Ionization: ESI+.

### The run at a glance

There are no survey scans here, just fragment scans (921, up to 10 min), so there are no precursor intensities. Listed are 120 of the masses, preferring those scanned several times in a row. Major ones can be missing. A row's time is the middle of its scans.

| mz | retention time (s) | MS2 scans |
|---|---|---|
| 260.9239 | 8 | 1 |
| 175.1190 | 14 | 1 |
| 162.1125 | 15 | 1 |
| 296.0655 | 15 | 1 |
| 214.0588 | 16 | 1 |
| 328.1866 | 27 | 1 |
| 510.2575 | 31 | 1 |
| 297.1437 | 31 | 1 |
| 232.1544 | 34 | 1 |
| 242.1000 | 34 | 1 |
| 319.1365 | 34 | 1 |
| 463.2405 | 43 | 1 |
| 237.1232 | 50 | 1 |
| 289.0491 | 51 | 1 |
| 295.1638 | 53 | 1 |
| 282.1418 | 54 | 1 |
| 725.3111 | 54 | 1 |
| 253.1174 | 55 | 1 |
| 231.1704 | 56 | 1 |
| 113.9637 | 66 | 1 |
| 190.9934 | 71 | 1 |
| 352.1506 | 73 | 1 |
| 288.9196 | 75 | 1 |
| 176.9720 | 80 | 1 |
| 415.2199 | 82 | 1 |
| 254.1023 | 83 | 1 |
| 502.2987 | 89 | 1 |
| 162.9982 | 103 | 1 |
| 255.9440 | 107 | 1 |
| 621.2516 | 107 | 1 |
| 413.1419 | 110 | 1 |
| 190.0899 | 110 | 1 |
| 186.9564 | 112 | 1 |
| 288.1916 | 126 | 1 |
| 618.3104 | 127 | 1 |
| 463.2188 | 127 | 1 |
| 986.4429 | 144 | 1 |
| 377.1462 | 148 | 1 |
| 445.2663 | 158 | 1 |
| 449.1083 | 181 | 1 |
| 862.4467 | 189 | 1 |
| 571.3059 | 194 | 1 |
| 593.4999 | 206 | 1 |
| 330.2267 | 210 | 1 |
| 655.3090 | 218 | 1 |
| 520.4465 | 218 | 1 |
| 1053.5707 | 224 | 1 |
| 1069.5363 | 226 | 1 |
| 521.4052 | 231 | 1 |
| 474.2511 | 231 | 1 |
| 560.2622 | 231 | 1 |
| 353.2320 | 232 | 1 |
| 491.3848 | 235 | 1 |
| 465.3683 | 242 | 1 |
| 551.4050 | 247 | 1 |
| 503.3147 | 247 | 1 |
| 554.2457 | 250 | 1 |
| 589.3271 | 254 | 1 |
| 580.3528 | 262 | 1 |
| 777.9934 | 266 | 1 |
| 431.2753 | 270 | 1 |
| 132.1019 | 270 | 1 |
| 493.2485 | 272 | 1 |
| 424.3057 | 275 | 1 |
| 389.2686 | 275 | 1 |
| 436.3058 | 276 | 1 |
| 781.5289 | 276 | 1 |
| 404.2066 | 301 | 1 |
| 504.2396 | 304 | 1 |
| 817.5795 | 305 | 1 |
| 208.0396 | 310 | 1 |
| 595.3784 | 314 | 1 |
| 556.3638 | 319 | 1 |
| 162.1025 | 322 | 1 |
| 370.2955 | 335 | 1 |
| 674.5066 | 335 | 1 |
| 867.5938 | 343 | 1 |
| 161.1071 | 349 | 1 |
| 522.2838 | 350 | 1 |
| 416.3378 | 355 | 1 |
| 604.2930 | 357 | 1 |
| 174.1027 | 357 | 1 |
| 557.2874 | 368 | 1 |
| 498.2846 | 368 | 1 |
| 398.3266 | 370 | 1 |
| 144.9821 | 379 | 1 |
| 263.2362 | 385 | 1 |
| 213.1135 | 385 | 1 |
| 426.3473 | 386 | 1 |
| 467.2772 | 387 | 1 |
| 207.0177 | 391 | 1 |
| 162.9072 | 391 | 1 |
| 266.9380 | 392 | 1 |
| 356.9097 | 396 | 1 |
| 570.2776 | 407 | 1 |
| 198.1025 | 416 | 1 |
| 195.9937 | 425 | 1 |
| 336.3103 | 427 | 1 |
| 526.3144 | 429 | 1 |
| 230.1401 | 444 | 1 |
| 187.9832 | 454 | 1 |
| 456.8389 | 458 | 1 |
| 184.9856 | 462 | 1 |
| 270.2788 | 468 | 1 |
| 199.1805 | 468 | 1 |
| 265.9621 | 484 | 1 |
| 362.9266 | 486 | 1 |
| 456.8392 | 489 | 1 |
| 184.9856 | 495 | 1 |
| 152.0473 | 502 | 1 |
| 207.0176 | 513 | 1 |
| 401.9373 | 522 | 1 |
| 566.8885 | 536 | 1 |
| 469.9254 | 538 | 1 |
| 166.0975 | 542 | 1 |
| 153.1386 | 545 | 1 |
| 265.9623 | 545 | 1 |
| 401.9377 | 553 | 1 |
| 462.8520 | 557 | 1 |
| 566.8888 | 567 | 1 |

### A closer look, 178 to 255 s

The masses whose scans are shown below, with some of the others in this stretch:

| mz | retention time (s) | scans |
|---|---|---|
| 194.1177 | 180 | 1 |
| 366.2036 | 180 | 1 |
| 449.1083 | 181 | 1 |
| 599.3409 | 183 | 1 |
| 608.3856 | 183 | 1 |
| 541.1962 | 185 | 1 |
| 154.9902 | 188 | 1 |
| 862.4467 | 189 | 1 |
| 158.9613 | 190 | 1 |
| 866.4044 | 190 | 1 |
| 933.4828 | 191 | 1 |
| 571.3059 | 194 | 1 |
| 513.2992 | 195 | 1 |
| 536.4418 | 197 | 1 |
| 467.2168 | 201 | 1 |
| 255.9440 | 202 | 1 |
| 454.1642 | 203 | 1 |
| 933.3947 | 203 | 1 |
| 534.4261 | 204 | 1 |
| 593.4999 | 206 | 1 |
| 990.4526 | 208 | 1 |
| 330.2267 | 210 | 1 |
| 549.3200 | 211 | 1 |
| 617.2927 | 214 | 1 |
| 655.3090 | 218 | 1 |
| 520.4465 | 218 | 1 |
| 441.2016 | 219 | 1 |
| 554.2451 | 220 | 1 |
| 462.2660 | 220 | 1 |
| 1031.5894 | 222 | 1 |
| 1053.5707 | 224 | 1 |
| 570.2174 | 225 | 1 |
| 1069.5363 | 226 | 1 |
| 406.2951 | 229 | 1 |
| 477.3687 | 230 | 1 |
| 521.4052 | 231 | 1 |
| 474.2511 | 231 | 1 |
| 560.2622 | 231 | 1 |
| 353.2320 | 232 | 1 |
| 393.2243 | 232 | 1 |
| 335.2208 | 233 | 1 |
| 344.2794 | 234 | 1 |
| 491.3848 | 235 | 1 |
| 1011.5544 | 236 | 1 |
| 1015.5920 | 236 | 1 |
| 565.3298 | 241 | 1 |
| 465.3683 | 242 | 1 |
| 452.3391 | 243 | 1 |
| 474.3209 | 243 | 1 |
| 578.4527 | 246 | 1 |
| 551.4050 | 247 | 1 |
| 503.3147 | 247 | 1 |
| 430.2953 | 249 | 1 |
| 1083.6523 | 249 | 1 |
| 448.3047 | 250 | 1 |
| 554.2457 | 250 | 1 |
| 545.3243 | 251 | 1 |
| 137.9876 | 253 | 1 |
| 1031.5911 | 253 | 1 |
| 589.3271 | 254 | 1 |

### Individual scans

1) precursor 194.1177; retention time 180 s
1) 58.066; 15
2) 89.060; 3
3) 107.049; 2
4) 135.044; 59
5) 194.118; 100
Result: [M]+ of C11H16NO2; best candidate, uncertain: (4-carboxyphenyl)methyl-trimethylazanium, C[N+](C)(C)Cc1ccc(C(=O)O)cc1. Estimated probability 0.58.
Possible structures for C11H16NO2 [M]+ (probability): (4-carboxyphenyl)methyl-trimethylazanium, C[N+](C)(C)Cc1ccc(C(=O)O)cc1 (58%); (3-carboxyphenyl)methyl-trimethylazanium, C[N+](C)(C)Cc1cccc(C(=O)O)c1 (6%); something else (36%)
Fragment ions: 194.118 = precursor; 135.044 = C8H7O2+ (C3H9N lost); 107.049 = C7H7O+ (C4H9NO lost); 58.066 = C3H8N+

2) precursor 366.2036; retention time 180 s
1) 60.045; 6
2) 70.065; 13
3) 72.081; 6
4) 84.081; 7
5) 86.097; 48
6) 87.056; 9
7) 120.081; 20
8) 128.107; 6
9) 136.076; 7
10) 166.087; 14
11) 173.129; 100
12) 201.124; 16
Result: [M+H]+ of C18H27N3O5; a weak lead is Ser-Leu-Phe, CC(C)CC(NC(=O)C(N)CO)C(=O)NC(Cc1ccccc1)C(=O)O or something close to it. Estimated probability 0.53. Likely class: Polypeptides.
Possible structures for C18H27N3O5 [M+H]+ (probability): Ser-Leu-Phe, CC(C)CC(NC(=O)C(N)CO)C(=O)NC(Cc1ccccc1)C(=O)O (26%); Ser-Ile-Phe, CCC(C)C(NC(=O)C(N)CO)C(=O)NC(Cc1ccccc1)C(=O)O (7%); something else (67%)
Fragment ions: 201.124 = C9H17N2O3+; 173.129 = C8H17N2O2+; 166.087 = C9H12NO2+; 136.076 = C8H10NO+; 128.107 = C7H14NO+; 120.081 = C8H10N+; 87.056 = C3H7N2O+; 86.097 = C5H12N+; 84.081 = C5H10N+; 72.081 = C4H10N+; 70.065 = C4H8N+; 60.045 = C2H6NO+

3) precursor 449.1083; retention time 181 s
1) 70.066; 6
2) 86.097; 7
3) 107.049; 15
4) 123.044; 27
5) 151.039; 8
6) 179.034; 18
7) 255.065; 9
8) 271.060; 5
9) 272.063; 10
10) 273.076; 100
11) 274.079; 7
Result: Ion formula probably C21H21O11+. Estimated probability 0.88.
Fragment ions: 273.076 = C15H13O5+; 271.060 = C15H11O5+; 255.065 = C15H11O4+; 179.034 = C9H7O4+; 151.039 = C8H7O3+; 123.044 = C7H7O2+; 107.049 = C7H7O+

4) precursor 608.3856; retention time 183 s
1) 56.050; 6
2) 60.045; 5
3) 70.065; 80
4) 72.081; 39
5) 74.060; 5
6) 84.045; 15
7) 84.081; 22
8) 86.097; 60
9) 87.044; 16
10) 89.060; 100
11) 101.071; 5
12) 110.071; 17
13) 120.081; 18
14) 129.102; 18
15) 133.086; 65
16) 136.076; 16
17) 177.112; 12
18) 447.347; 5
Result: Ion formula probably C26H58NO14+. Estimated probability 0.78.
Fragment ions: 177.112 = C8H17O4+; 133.086 = C6H13O3+; 89.060 = C4H9O2+; 87.044 = C4H7O2+

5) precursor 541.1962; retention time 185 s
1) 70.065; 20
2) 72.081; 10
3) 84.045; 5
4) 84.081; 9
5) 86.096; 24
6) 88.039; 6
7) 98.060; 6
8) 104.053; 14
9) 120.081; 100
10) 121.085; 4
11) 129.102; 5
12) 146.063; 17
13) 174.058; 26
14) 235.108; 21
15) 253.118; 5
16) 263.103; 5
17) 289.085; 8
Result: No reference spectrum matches. Candidate ion formulas, none certain: C23H33N4O9S+ 0.11. By mass alone: 129.102 C6H13N2O+, 120.081 C8H10N+, 98.060 C5H8NO+, 88.039 C3H6NO2+, 86.096 C5H12N+, 84.081 C5H10N+, 72.081 C4H10N+, 70.065 C4H8N+. Commonly read as 120.081 (phenylalanine immonium), 86.096 (leucine or isoleucine immonium), 70.065 (proline immonium), though other structures fit.

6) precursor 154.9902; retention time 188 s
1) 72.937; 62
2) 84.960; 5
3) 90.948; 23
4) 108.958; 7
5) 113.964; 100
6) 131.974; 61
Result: Likely inorganic or metal-containing ion. Estimated probability 0.80.

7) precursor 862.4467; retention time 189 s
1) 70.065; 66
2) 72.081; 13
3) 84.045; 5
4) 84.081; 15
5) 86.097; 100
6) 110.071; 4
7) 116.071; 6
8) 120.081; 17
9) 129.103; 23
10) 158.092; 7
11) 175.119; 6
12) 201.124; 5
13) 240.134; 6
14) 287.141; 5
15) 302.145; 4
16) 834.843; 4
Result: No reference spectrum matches. Formula: undetermined. By mass alone: 158.092 C6H12N3O2+, 129.103 C6H13N2O+, 120.081 C8H10N+, 116.071 C5H10NO2+, 86.097 C5H12N+, 84.081 C5H10N+, 84.045 C4H6NO+, 72.081 C4H10N+, 70.065 C4H8N+. Commonly read as 120.081 (phenylalanine immonium), 86.097 (leucine or isoleucine immonium), 84.081 (lysine or pipecolate immonium), though other structures fit.

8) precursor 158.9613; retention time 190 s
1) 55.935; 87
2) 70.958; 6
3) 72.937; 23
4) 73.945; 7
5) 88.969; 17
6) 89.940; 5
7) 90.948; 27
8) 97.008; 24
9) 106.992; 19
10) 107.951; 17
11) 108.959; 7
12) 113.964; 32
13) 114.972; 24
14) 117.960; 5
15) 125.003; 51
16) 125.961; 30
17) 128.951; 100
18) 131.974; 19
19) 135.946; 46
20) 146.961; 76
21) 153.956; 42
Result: Likely salt cluster ion. Estimated probability 0.80.

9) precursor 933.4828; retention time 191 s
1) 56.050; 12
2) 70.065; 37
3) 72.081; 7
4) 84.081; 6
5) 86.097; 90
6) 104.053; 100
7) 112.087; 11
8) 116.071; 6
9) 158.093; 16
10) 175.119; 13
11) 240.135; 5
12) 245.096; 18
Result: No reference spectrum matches. Formula: undetermined. By mass alone: 116.071 C5H10NO2+, 112.087 C5H10N3+, 86.097 C5H12N+, 84.081 C5H10N+, 72.081 C4H10N+, 70.065 C4H8N+, 56.050 C3H6N+. Commonly read as 86.097 (leucine or isoleucine immonium), 70.065 (proline immonium), though other structures fit.

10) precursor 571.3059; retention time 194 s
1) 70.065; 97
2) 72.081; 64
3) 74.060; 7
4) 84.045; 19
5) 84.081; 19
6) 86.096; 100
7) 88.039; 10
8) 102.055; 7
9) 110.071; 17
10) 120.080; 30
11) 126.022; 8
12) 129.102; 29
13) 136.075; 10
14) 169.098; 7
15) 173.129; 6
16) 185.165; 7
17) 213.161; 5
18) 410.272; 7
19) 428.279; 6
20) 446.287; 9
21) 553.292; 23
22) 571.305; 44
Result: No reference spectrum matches. Formula: undetermined. By mass alone: 173.129 C8H17N2O2+, 120.080 C8H10N+, 110.071 C5H8N3+, 102.055 C4H8NO2+, 88.039 C3H6NO2+, 86.096 C5H12N+, 84.081 C5H10N+, 84.045 C4H6NO+, 74.060 C3H8NO+, 72.081 C4H10N+, 70.065 C4H8N+. Commonly read as 120.080 (phenylalanine immonium), 110.071 (histidine immonium), 86.096 (leucine or isoleucine immonium), though other structures fit.

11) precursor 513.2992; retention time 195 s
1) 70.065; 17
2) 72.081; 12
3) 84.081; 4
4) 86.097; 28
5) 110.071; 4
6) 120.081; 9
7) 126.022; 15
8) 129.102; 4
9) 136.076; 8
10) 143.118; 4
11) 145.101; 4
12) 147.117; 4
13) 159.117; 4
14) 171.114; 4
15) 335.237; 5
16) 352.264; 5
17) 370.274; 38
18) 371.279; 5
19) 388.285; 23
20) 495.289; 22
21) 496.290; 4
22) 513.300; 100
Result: Ion formula probably C26H45N2O6S+. Estimated probability 0.56.
Fragment ions: 513.300 = precursor; 495.289 = C26H43N2O5S+ (H2O lost); 388.285 = C24H38NO3+; 370.274 = C24H36NO2+; 352.264 = C24H34NO+; 171.114 = C8H15N2O2+; 159.117 = C12H15+; 147.117 = C11H15+; 145.101 = C11H13+; 143.118 = C7H15N2O+; 136.076 = C8H10NO+; 129.102 = C6H13N2O+; 126.022 = C2H8NO3S+; 120.081 = C8H10N+; 86.097 = C5H12N+; 84.081 = C5H10N+; 72.081 = C4H10N+; 70.065 = C4H8N+

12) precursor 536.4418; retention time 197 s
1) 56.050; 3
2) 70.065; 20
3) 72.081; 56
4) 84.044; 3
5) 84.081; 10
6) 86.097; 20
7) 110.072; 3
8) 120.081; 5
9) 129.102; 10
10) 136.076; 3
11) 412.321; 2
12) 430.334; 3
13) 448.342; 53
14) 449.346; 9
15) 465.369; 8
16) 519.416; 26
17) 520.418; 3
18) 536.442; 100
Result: Composition C31H58N3O4+; not identified further. Estimated probability 0.99.
Fragment ions: 536.442 = precursor; 519.416 = C31H55N2O4+ (NH3 lost); 465.369 = C27H49N2O4+ (C4H9N lost); 448.342 = C27H46NO4+ (C4H12N2 lost); 136.076 = C8H10NO+; 129.102 = C6H13N2O+; 120.081 = C8H10N+; 110.072 = C5H8N3+; 86.097 = C5H12N+; 84.081 = C5H10N+; 84.044 = C4H6NO+; 72.081 = C4H10N+; 70.065 = C4H8N+; 56.050 = C3H6N+

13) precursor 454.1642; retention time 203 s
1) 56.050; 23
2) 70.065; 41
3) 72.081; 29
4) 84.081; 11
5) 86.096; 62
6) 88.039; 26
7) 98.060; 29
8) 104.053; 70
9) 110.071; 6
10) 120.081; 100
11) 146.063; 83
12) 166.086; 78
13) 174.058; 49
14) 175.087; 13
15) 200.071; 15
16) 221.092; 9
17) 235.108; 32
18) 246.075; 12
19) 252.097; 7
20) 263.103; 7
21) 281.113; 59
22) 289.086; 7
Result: Likely formula C20H27N3O7S ([M+H]+, ion C20H28N3O7S+). Estimated probability 0.99. Likely class: Polypeptides.
Possible structures for C20H27N3O7S [M+H]+ (probability): CSCCC(NC(C)=O)C(=O)NC(CC(=O)O)C(=O)NC(Cc1ccccc1)C(=O)O (in silico) (23%); something else (77%)
Fragment ions: 281.113 = C13H17N2O5+; 263.103 = C13H15N2O4+; 246.075 = C5H16N3O6S+; 235.108 = C12H15N2O3+; 221.092 = C11H13N2O3+; 175.087 = C10H11N2O+; 174.058 = C7H12NO2S+; 166.086 = C9H12NO2+; 146.063 = C6H12NOS+; 120.081 = C8H10N+; 110.071 = C5H8N3+; 104.053 = C4H10NS+; 98.060 = C5H8NO+; 88.039 = C3H6NO2+; 86.096 = C5H12N+; 84.081 = C5H10N+; 72.081 = C4H10N+; 70.065 = C4H8N+; 56.050 = C3H6N+

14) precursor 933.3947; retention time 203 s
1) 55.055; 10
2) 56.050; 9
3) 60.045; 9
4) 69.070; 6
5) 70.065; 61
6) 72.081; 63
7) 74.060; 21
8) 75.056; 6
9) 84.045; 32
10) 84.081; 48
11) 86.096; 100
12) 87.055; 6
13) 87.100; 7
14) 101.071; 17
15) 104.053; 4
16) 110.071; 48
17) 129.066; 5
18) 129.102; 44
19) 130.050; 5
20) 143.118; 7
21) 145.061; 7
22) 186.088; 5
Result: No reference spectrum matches. Formula: undetermined. By mass alone: 145.061 C5H9N2O3+, 143.118 C7H15N2O+, 129.102 C6H13N2O+, 110.071 C5H8N3+, 101.071 C4H9N2O+, 87.055 C3H7N2O+, 86.096 C5H12N+, 84.081 C5H10N+, 84.045 C4H6NO+, 75.056 C2H7N2O+, 74.060 C3H8NO+, 72.081 C4H10N+, 70.065 C4H8N+, 69.070 C5H9+, 60.045 C2H6NO+, 56.050 C3H6N+, 55.055 C4H7+. Commonly read as 110.071 (histidine immonium), 86.096 (leucine or isoleucine immonium), 84.081 (lysine or pipecolate immonium), though other structures fit.

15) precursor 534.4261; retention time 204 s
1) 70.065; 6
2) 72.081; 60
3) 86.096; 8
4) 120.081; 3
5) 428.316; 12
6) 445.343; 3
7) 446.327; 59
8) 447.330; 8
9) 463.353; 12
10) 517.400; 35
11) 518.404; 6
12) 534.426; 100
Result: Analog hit: a known compound | CC(CCC(=O)NCCCNCCCCN)C1CCC2C3C(O)CC4CC(O)CCC4(C)C3CCC12C | [M+H]+ | delta +13.9793 | +O -H2. Formula C31H55N3O4, [M+H]+. The formula is firmer than the structure.
Fragment ions: 534.426 = precursor; 517.400 = C31H53N2O4+ (NH3 lost); 446.327 = C27H44NO4+ (C4H12N2 lost); 445.343 = C27H45N2O3+ (C4H11NO lost); 72.081 = C4H10N+

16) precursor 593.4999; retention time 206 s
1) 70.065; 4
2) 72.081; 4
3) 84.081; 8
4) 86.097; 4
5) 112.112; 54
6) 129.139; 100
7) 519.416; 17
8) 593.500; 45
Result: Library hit: CC(CCC(=O)NCCCNCCCCNCCCN)C1CCC2C3C(O)CC4CC(O)CCC4(C)C3CC(O)C12C; C34H64N4O4; [M+H]+.
Fragment ions: 593.500 = precursor; 519.416 = C31H55N2O4+ (C3H10N2 lost); 129.139 = C7H17N2+; 112.112 = C7H14N+; 84.081 = C5H10N+; 72.081 = C4H10N+; 70.065 = C4H8N+

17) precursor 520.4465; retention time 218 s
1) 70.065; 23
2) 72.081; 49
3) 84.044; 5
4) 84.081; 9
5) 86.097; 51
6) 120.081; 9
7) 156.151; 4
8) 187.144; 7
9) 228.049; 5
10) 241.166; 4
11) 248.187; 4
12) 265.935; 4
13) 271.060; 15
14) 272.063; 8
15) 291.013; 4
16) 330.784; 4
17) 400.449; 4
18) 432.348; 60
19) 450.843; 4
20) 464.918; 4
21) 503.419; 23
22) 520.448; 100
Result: Composition C31H58N3O3+; not identified further. Estimated probability 1.00.
Fragment ions: 520.448 = precursor; 503.419 = C31H55N2O3+ (NH3 lost); 432.348 = C27H46NO3+ (C4H12N2 lost); 187.144 = C9H19N2O2+; 156.151 = C8H18N3+; 120.081 = C8H10N+; 86.097 = C5H12N+; 84.081 = C5H10N+; 84.044 = C4H6NO+; 72.081 = C4H10N+; 70.065 = C4H8N+

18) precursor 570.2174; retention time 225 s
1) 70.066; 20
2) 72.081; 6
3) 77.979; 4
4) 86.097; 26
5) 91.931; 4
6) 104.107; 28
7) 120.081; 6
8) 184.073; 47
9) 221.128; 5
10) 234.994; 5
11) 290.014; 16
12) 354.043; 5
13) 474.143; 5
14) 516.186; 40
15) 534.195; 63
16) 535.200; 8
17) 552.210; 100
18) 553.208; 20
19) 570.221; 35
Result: Formula C26H35NO13 ([M+H]+), rings plus double bonds: 10. No structure assigned.
Fragment ions: 570.221 = precursor; 552.210 = C26H34NO12+ (H2O lost); 534.195 = C26H32NO11+ (2 H2O lost); 516.186 = C26H30NO10+ (3 H2O lost); 290.014 = C9H8NO10+; 120.081 = C8H10N+; 104.107 = C5H14NO+; 86.097 = C5H12N+; 72.081 = C4H10N+; 70.066 = C4H8N+

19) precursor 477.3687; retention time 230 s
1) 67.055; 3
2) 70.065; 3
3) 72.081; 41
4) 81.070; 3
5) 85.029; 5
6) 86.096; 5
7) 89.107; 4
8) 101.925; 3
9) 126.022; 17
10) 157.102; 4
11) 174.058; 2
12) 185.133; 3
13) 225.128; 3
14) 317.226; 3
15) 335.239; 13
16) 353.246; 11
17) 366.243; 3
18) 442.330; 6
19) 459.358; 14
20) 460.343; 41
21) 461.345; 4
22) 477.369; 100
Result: Likely formula C28H48N2O4 ([M+H]+, ion C28H49N2O4+). Estimated probability 0.92. Likely class: Steroids and steroid derivatives.
Possible structures for C28H48N2O4 [M+H]+ (probability): CC(CCC(=O)NCCCCN)C1CCC2C3C(=O)C(O)C4CC(O)CCC4(C)C3CCC12C (in silico) (15%); CC(CCC(=O)NCCCCN)C1CCC2C3C(O)CC4CC(=O)CCC4(C)C3CC(O)C12C (in silico) (5%); something else (80%)
Fragment ions: 477.369 = precursor; 460.343 = C28H46NO4+ (NH3 lost); 459.358 = C28H47N2O3+ (H2O lost); 225.128 = C16H17O+; 185.133 = C14H17+; 157.102 = C12H13+; 89.107 = C4H13N2+; 86.096 = C5H12N+; 85.029 = C4H5O2+; 81.070 = C6H9+; 72.081 = C4H10N+; 70.065 = C4H8N+; 67.055 = C5H7+

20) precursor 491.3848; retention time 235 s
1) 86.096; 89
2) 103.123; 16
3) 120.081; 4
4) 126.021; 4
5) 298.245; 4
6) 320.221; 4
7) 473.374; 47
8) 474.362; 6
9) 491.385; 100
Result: Likely formula C29H50N2O4 ([M+H]+, ion C29H51N2O4+). Estimated probability 0.77. Likely class: Steroids and steroid derivatives.
Possible structures for C29H50N2O4 [M+H]+ (probability): CC(CCC(=O)NCCCCCN)C1CCC2C3C(O)CC4CC(O)CCC4(C)C3CC(=O)C12C (in silico) (11%); CC(CCC(=O)NCCCCCN)C1CCC2C3C(=O)C(O)C4CC(O)CCC4(C)C3CCC12C (in silico) (4%); something else (85%)
Fragment ions: 491.385 = precursor; 473.374 = C29H49N2O3+ (H2O lost); 320.221 = C19H30NO3+; 120.081 = C8H10N+; 103.123 = C5H15N2+; 86.096 = C5H12N+

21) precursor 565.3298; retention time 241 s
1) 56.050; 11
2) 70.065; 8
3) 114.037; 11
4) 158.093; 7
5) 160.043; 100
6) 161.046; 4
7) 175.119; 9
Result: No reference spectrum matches. Formula: undetermined. By mass alone: 70.065 C4H8N+, 56.050 C3H6N+.

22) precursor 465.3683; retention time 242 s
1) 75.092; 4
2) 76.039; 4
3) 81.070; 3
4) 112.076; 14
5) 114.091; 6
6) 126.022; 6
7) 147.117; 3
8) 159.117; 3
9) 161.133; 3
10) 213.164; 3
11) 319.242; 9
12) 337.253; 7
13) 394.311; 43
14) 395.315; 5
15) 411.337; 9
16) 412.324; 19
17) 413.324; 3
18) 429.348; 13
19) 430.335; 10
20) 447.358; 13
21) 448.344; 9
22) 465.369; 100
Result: 1,3-diaminopropane-CA, CC(CCC(=O)NCCCN)C1CCC2C3C(O)CC4CC(O)CCC4(C)C3CC(O)C12C or a close isomer (C27H48N2O4, [M+H]+). Estimated probability 0.92. Likely class: Steroids and steroid derivatives.
Possible structures for C27H48N2O4 [M+H]+ (probability): 1,3-diaminopropane-CA, CC(CCC(=O)NCCCN)C1CCC2C3C(O)CC4CC(O)CCC4(C)C3CC(O)C12C (36%); CC(CCC(=O)NCCCN)C1CCC2C3C(O)C(O)C4CC(O)CCC4(C)C3CCC12C (in silico) (3%); something else (61%)
Fragment ions: 465.369 = precursor; 448.344 = C27H46NO4+ (NH3 lost); 447.358 = C27H47N2O3+ (H2O lost); 429.348 = C27H45N2O2+ (2 H2O lost); 411.337 = C27H43N2O+ (3 H2O lost); 394.311 = C27H40NO+; 337.253 = C24H33O+; 319.242 = C24H31+; 213.164 = C16H21+; 161.133 = C12H17+; 159.117 = C12H15+; 147.117 = C11H15+; 114.091 = C6H12NO+; 112.076 = C6H10NO+; 81.070 = C6H9+; 76.039 = C2H6NO2+; 75.092 = C3H11N2+

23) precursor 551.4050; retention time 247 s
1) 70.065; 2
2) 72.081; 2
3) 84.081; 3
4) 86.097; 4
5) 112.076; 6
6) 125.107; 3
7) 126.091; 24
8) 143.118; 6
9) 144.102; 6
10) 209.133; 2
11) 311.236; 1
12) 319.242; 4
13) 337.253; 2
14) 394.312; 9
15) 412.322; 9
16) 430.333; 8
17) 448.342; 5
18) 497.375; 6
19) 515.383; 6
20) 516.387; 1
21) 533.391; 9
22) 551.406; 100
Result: Likely formula C31H54N2O6 ([M+H]+, ion C31H55N2O6+). Estimated probability 0.94. Likely class: Steroids and steroid derivatives.
Possible structures for C31H54N2O6 [M+H]+ (probability): CC(CCC(=O)NCCCNCCCC(=O)O)C1CCC2C3C(O)CC4CC(O)CCC4(C)C3CC(O)C12C (in silico) (15%); something else (85%)
Fragment ions: 551.406 = precursor; 515.383 = C31H51N2O4+ (2 H2O lost); 497.375 = C31H49N2O3+ (3 H2O lost); 448.342 = C27H46NO4+; 430.333 = C27H44NO3+; 209.133 = C16H17+; 144.102 = C7H14NO2+; 143.118 = C7H15N2O+; 126.091 = C7H12NO+; 125.107 = C7H13N2+; 112.076 = C6H10NO+; 86.097 = C5H12N+; 84.081 = C5H10N+; 72.081 = C4H10N+; 70.065 = C4H8N+

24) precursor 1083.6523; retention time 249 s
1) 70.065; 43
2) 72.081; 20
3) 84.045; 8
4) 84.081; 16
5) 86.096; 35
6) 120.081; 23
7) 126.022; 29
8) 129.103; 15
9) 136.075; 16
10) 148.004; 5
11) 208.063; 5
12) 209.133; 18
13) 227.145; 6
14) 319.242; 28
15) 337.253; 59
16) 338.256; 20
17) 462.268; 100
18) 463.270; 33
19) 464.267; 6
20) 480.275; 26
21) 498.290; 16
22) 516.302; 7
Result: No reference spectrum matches. Formula: undetermined. By mass alone: 129.103 C6H13N2O+, 120.081 C8H10N+, 86.096 C5H12N+, 84.081 C5H10N+, 84.045 C4H6NO+, 72.081 C4H10N+, 70.065 C4H8N+. Commonly read as 120.081 (phenylalanine immonium), 86.096 (leucine or isoleucine immonium), 84.081 (lysine or pipecolate immonium), though other structures fit.

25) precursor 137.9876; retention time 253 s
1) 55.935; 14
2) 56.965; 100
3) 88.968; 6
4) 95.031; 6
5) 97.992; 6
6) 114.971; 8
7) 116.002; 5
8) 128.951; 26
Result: Likely inorganic or metal-containing ion. Estimated probability 0.80.

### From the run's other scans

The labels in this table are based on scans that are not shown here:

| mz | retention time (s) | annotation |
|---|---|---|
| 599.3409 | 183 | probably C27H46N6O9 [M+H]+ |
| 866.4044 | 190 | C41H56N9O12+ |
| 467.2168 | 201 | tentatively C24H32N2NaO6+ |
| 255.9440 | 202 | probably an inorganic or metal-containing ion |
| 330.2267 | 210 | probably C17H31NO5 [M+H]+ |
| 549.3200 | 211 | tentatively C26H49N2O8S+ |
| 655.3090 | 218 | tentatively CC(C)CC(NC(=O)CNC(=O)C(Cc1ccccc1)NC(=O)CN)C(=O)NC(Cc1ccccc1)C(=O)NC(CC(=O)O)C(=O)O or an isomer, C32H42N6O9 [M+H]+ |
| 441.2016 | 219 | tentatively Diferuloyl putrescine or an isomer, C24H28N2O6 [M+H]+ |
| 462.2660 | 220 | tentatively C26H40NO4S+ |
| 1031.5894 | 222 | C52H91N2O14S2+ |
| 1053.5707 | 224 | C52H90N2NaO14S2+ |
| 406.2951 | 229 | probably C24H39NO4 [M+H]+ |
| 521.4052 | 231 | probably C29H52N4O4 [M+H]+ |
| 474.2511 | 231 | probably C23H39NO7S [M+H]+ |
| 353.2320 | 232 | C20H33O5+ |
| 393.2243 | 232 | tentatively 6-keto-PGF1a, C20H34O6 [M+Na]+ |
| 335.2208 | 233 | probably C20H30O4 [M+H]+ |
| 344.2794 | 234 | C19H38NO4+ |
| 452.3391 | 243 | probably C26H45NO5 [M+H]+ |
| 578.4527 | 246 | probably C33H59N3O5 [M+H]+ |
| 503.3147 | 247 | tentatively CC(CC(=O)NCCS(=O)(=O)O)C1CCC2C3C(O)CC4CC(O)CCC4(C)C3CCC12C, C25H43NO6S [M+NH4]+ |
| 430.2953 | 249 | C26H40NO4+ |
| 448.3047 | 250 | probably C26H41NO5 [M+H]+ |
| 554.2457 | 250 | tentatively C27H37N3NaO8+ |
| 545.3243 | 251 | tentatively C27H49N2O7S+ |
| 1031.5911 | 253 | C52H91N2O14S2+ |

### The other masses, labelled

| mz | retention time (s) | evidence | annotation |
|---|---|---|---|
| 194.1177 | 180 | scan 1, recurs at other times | tentatively (4-carboxyphenyl)methyl-trimethylazanium, C11H16NO2 [M]+, usually a lab contaminant (perhaps background, or a peak's tail) |
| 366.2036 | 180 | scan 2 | tentatively Ser-Leu-Phe or an isomer, C18H27N3O5 [M+H]+ |
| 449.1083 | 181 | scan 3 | tentatively C21H21O11+ |
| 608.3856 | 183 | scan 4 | tentatively C26H58NO14+ |
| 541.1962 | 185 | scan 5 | not assigned |
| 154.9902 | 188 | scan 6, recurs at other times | probably an inorganic or metal-containing ion (perhaps background, or a peak's tail) |
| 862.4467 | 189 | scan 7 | not assigned |
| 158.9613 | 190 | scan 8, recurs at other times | probably a salt cluster ion (perhaps background, or a peak's tail) |
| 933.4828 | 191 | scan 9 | not assigned |
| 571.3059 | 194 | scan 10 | not assigned |
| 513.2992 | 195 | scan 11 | tentatively C26H45N2O6S+ |
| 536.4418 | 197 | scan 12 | C31H58N3O4+ |
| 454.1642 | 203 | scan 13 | probably C20H27N3O7S [M+H]+ |
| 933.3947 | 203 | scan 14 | not assigned |
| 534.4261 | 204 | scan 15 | probably C31H55N3O4 [M+H]+ |
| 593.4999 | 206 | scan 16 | putatively CC(CCC(=O)NCCCNCCCCNCCCN)C1CCC2C3C(O)CC4CC(O)CCC4(C)C3CC(O)C12C, C34H64N4O4 [M+H]+ |
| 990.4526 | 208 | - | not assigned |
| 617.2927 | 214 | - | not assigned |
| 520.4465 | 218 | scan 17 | C31H58N3O3+ |
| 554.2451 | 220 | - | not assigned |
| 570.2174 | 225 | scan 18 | probably C26H35NO13 [M+H]+ |
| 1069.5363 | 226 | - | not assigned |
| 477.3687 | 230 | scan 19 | probably C28H48N2O4 [M+H]+ |
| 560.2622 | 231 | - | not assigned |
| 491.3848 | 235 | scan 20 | probably C29H50N2O4 [M+H]+ |
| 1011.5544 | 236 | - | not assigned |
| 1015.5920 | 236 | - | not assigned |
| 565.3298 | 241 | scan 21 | not assigned |
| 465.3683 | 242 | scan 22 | 1,3-diaminopropane-CA or an isomer, C27H48N2O4 [M+H]+ |
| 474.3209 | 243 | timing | probably [M+Na]+ of the molecule that gives 452.3391 (C26H45NO5) |
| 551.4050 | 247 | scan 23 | probably C31H54N2O6 [M+H]+ |
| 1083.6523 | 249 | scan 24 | not assigned |
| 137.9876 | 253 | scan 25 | probably an inorganic or metal-containing ion |
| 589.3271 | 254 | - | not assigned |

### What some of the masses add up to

- At 243 s, 2 masses probably come from one molecule, C26H45NO5: 452.3391 [M+H]+ and 474.3209 [M+Na]+.